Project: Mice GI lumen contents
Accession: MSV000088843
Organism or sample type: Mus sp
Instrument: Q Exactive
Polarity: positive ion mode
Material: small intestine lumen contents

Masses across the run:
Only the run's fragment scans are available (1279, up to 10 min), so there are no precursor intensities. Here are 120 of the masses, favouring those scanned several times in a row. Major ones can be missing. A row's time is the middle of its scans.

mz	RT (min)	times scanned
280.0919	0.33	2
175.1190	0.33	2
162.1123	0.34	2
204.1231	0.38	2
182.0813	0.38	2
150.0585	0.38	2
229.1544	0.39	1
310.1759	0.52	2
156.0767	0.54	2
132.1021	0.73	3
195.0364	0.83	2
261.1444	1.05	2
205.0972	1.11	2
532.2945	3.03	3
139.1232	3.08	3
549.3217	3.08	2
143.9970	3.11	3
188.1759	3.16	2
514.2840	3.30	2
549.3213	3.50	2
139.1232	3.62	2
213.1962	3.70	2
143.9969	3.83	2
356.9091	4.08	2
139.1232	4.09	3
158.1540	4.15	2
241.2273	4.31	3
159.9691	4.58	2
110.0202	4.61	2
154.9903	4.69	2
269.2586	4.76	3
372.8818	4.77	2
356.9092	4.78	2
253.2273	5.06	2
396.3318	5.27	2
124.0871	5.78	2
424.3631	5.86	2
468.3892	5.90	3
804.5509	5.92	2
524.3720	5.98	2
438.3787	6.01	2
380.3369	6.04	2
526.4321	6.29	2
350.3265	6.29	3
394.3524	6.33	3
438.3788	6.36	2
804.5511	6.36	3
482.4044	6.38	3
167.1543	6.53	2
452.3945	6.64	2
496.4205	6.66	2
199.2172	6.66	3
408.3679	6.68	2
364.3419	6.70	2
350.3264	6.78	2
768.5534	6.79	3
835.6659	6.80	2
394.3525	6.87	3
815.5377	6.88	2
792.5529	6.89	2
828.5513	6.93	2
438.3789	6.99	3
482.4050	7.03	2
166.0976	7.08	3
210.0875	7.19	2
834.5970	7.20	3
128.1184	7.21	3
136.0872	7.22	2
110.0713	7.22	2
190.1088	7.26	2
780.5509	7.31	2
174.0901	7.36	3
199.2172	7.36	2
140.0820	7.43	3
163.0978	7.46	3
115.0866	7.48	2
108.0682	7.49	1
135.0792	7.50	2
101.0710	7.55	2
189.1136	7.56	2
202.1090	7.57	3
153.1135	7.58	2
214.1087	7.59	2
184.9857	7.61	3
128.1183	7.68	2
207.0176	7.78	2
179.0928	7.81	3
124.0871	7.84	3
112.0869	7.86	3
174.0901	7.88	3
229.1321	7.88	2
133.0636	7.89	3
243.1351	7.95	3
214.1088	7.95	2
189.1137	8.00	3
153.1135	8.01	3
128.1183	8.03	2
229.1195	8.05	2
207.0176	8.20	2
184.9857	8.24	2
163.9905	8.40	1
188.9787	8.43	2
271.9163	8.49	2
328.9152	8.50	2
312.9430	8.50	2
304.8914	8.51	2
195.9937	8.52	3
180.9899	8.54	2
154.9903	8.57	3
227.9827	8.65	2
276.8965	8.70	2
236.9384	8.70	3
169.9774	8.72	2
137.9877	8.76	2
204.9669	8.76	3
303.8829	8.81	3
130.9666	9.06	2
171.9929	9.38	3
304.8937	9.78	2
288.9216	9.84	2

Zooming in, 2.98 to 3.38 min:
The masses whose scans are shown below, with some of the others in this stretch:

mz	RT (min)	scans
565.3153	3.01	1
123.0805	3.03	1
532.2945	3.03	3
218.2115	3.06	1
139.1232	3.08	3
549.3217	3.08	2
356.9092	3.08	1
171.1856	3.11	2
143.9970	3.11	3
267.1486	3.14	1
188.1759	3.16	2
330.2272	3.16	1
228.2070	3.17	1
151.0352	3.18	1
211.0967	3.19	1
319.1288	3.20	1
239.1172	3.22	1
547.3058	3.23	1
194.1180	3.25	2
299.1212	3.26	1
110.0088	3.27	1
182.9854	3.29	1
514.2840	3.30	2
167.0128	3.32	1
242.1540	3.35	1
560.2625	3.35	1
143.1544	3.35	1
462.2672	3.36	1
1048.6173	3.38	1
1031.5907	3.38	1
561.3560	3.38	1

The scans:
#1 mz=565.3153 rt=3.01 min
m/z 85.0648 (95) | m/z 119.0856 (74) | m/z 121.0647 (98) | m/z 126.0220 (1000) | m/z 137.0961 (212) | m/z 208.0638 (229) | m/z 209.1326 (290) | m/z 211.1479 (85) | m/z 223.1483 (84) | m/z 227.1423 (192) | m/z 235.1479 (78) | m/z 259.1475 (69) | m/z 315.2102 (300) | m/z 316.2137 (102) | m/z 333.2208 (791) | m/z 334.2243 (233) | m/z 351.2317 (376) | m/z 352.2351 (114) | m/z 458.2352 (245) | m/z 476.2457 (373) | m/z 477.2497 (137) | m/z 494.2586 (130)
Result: Ion formula probably C26H49N2O9S+. Class: Steroids and steroid derivatives.
Assigned peaks:
  494.2586 C26H40NO6S+
  476.2457 C26H38NO5S+
  333.2208 C16H33N2O3S+
  315.2102 C16H31N2O2S+
  227.1423 C16H19O+
  211.1479 C16H19+
  208.0638 C7H14NO4S+
  137.0961 C9H13O+
  126.0220 C2H8NO3S+
  121.0647 C8H9O+
  119.0856 C9H11+
  85.0648 C5H9O+

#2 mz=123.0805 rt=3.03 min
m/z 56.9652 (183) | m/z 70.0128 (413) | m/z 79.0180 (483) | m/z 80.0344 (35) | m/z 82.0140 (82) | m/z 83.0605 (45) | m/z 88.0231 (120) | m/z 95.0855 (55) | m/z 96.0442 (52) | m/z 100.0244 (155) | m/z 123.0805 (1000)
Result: Likely formula C8H10O ([M+H]+, ion C8H11O+).

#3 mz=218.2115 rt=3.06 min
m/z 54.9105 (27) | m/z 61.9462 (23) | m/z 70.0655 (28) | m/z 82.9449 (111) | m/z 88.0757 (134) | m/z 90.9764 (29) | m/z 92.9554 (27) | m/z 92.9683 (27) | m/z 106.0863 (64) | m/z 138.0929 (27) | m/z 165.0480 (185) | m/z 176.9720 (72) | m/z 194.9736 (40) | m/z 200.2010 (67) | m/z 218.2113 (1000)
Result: Composition C12H28NO2+; not identified further. This scan alone may not settle the call.

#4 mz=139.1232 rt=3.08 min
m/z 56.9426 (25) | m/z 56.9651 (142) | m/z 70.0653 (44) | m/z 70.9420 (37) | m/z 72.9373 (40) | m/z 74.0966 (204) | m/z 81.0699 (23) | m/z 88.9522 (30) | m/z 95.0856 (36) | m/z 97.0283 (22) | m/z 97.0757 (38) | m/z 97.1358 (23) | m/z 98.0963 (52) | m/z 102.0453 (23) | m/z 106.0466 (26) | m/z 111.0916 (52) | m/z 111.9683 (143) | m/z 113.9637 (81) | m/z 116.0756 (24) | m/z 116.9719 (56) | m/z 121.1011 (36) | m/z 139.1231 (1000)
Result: Ion formula probably C8H15N2+. This spectrum alone may not be enough to confirm it.

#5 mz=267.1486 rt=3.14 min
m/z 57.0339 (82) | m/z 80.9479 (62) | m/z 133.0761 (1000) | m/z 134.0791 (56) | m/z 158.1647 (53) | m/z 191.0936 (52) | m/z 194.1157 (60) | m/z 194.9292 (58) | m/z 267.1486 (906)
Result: Ion formula probably C17H19N2O+.
Assigned peaks:
  267.1486 C17H19N2O+ (precursor)
  133.0761 C8H9N2+ (C9H10O lost)
  57.0339 C3H5O+

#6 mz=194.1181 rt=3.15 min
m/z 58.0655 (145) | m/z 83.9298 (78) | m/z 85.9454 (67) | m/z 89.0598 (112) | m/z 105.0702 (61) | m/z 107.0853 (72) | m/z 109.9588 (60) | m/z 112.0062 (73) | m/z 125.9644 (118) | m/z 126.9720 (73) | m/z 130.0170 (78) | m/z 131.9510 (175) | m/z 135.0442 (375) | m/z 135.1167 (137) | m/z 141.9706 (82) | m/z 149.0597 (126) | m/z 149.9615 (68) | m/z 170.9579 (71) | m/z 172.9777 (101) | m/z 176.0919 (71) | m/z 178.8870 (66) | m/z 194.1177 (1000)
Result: Ion formula probably C11H16NO2+.

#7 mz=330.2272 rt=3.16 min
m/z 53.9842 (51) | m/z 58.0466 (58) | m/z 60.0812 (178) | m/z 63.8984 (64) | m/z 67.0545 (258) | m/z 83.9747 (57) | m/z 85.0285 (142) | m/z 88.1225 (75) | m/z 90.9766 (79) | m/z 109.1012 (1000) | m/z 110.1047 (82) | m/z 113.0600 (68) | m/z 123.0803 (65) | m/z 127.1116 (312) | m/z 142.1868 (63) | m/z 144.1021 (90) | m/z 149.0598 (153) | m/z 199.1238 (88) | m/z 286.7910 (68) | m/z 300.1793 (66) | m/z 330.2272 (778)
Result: Likely formula C17H31NO5 ([M+H]+, ion C17H32NO5+).
Assigned peaks:
  330.2272 C17H32NO5+ (precursor)
  149.0598 C9H9O2+
  144.1021 C7H14NO2+ (C10H18O3 lost)
  127.1116 C8H15O+
  123.0803 C8H11O+
  113.0600 C6H9O2+
  109.1012 C8H13+
  85.0285 C4H5O2+
  67.0545 C5H7+
  60.0812 C3H10N+

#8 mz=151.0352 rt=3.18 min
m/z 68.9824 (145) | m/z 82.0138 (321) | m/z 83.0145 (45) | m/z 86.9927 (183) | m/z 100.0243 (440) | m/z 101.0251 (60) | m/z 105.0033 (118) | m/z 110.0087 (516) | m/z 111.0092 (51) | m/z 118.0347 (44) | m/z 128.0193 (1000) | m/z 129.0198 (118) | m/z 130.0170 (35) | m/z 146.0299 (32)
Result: Likely magnesium adduct ion: MgC5H7N2O2+.

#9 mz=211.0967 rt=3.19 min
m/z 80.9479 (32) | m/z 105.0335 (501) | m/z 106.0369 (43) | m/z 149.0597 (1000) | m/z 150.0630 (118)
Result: Likely 2-(2-Hydroxyethoxy)ethyl benzoate, O=C(OCCOCCO)c1ccccc1 (C11H14O4, [M+H]+).
Assigned peaks:
  149.0597 C9H9O2+ (C2H6O2 lost)
  105.0335 C7H5O+ benzoyl
Possible structures for C11H14O4 [M+H]+ (probability):
  2-(2-Hydroxyethoxy)ethyl benzoate, O=C(OCCOCCO)c1ccccc1 (0.75)
  something else (0.25)

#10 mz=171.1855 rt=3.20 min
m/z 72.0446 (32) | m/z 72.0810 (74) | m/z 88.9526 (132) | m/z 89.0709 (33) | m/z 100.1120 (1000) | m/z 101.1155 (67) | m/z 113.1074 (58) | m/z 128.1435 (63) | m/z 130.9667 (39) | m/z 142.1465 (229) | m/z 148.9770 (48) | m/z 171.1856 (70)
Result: Likely formula C10H22N2 ([M+H]+, ion C10H23N2+).
Assigned peaks:
  171.1856 C10H23N2+ (precursor)
  128.1435 C8H18N+ (C2H5N lost)
  113.1074 C6H13N2+ (C4H10 lost)
  100.1120 C6H14N+ (C4H9N lost)
  72.0810 C4H10N+ (C6H13N lost)
Possible structures for C10H22N2 [M+H]+ (probability):
  N,N,N',N'-tetraethylethene-1,2-diamine, CCN(C=CN(CC)CC)CC (0.17)
  something else (0.83)

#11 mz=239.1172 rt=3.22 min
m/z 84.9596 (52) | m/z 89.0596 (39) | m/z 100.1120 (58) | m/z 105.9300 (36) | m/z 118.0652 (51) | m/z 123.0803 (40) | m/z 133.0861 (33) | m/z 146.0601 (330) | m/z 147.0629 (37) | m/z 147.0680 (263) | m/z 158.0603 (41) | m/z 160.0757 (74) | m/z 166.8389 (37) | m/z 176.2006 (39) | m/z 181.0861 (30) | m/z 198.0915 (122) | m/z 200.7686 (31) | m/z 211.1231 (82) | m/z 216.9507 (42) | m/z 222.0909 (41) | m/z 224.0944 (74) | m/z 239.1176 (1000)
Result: Likely calcium adduct ion: CaC9H19N4O+.

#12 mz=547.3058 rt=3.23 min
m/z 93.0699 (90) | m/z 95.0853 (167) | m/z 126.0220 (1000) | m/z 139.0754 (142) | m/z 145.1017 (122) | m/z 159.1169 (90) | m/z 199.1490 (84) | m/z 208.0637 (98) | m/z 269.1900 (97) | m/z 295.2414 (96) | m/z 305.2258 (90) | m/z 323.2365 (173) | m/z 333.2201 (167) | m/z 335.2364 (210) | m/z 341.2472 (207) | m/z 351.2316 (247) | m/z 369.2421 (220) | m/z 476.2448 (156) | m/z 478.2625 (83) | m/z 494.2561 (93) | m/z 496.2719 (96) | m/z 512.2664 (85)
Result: Ion formula probably C26H47N2O8S+.
Assigned peaks:
  512.2664 C26H42NO7S+ (H2O + NH3 lost)
  494.2561 C26H40NO6S+ (2 H2O + NH3 lost)
  476.2448 C26H38NO5S+
  341.2472 C23H33O2+
  295.2414 C22H31+
  269.1900 C19H25O+
  208.0637 C7H14NO4S+
  199.1490 C15H19+
  159.1169 C12H15+
  145.1017 C11H13+
  139.0754 C8H11O2+
  126.0220 C2H8NO3S+
  95.0853 C7H11+
  93.0699 C7H9+
Possible structures for C26H43NO8S [M+NH4]+ (probability):
  CC(C=CC(=O)NCCS(=O)(=O)O)C1CCC2C3C(O)C(O)C4CC(O)CCC4(C)C3CC(O)C12C (0.11)
  CC(C=CC(=O)NCCS(=O)(=O)O)C1CCC2C3C(O)C(O)C4CC(O)C(O)CC4(C)C3CCC12C (in silico) (0.08)
  something else (0.81)

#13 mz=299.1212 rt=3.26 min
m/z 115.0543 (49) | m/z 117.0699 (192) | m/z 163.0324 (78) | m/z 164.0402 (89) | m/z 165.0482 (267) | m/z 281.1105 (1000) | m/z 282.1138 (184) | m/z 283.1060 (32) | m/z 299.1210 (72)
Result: [M+H]+ of C17H18N2OS; best candidate, uncertain: Cc1ccc2nc(SCC(C)(O)c3ccccc3)[nH]c2c1. Class: Benzimidazoles.
Assigned peaks:
  299.1210 C17H19N2OS+ (precursor)
  281.1105 C17H17N2S+ (H2O lost)
  165.0482 C8H9N2S+ (C9H10O lost)
  163.0324 C8H7N2S+ (C9H12O lost)
  117.0699 C9H9+ (C8H10N2OS lost)
  115.0543 C9H7+ (C8H12N2OS lost)
Possible structures for C17H18N2OS [M+H]+ (probability):
  Cc1ccc2nc(SCC(C)(O)c3ccccc3)[nH]c2c1 (0.61)
  something else (0.39)

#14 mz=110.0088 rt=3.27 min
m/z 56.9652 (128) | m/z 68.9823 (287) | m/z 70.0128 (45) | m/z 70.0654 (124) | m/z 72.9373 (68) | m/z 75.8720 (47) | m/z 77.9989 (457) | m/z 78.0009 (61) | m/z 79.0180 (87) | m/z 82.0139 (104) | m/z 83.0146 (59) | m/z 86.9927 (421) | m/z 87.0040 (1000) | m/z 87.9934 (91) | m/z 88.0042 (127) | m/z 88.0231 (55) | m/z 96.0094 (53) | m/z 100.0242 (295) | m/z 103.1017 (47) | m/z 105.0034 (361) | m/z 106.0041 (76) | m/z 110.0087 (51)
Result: Likely magnesium adduct ion: MgC3H4NO2+.

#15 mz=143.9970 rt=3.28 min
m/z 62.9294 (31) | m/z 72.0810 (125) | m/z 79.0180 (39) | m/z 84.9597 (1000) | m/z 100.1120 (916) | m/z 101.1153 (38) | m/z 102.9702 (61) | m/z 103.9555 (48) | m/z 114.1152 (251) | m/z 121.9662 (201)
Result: Likely inorganic or metal-containing ion. This scan alone may not settle the call.

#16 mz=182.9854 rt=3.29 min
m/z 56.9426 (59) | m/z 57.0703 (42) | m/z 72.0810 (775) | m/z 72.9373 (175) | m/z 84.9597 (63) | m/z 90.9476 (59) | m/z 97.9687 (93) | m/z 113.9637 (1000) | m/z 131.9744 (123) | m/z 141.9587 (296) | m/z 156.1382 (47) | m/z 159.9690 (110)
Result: Likely iron adduct ion: FeC5H7N2O2+.

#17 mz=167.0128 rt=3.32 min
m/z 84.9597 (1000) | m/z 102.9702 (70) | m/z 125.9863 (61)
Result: Likely inorganic or metal-containing ion.

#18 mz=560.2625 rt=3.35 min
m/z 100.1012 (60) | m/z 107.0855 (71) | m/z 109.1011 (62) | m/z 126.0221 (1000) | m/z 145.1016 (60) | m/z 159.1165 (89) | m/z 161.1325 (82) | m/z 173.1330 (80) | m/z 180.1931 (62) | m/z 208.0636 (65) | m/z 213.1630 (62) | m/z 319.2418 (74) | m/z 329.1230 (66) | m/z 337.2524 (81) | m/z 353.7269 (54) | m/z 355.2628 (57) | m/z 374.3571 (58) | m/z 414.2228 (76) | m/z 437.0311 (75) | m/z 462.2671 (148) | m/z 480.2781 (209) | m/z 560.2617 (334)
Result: Fragments with one fitting formula: 173.1330 C13H17+, 161.1325 C12H17+, 159.1165 C12H15+, 145.1016 C11H13+, 109.1011 C8H13+, 107.0855 C8H11+. Formula: undetermined. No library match.

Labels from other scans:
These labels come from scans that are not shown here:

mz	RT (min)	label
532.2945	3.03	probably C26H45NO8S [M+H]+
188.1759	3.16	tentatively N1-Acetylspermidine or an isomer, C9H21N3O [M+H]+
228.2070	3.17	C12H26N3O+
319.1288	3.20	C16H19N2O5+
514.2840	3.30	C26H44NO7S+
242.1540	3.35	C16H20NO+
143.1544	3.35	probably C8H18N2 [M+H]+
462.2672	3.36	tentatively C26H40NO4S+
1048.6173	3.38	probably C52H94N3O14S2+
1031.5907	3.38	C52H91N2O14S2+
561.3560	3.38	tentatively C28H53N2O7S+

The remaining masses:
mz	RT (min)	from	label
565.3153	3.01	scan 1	tentatively C26H49N2O9S+
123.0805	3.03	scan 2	probably C8H10O [M+H]+
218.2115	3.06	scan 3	probably C12H28NO2+
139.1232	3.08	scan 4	tentatively C8H15N2+
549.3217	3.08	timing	probably [M+NH4]+ of the molecule that gives 532.2945 (C26H45NO8S)
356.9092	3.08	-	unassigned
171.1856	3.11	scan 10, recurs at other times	probably C10H22N2 [M+H]+ (perhaps background, or a peak's tail)
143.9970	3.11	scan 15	probably an inorganic or metal-containing ion
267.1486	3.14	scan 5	tentatively C17H19N2O+
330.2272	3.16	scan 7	probably C17H31NO5 [M+H]+
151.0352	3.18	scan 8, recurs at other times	probably a magnesium adduct ion (perhaps background, or a peak's tail)
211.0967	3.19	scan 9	likely 2-(2-Hydroxyethoxy)ethyl benzoate, C11H14O4 [M+H]+, usually a lab contaminant
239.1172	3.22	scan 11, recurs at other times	probably a calcium adduct ion (perhaps background, or a peak's tail)
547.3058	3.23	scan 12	tentatively C26H47N2O8S+
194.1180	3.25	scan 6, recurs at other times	tentatively C11H16NO2+ (perhaps background, or a peak's tail)
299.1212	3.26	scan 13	tentatively Cc1ccc2nc(SCC(C)(O)c3ccccc3)[nH]c2c1, C17H18N2OS [M+H]+
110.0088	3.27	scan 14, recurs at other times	probably a magnesium adduct ion (perhaps background, or a peak's tail)
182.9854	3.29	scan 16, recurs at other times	probably an iron adduct ion (perhaps background, or a peak's tail)
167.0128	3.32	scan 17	probably an inorganic or metal-containing ion
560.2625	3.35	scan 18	unassigned

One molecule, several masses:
- At 3.03 min, 2 masses probably come from one molecule, C26H45NO8S: 532.2945 [M+H]+ and 549.3217 [M+NH4]+.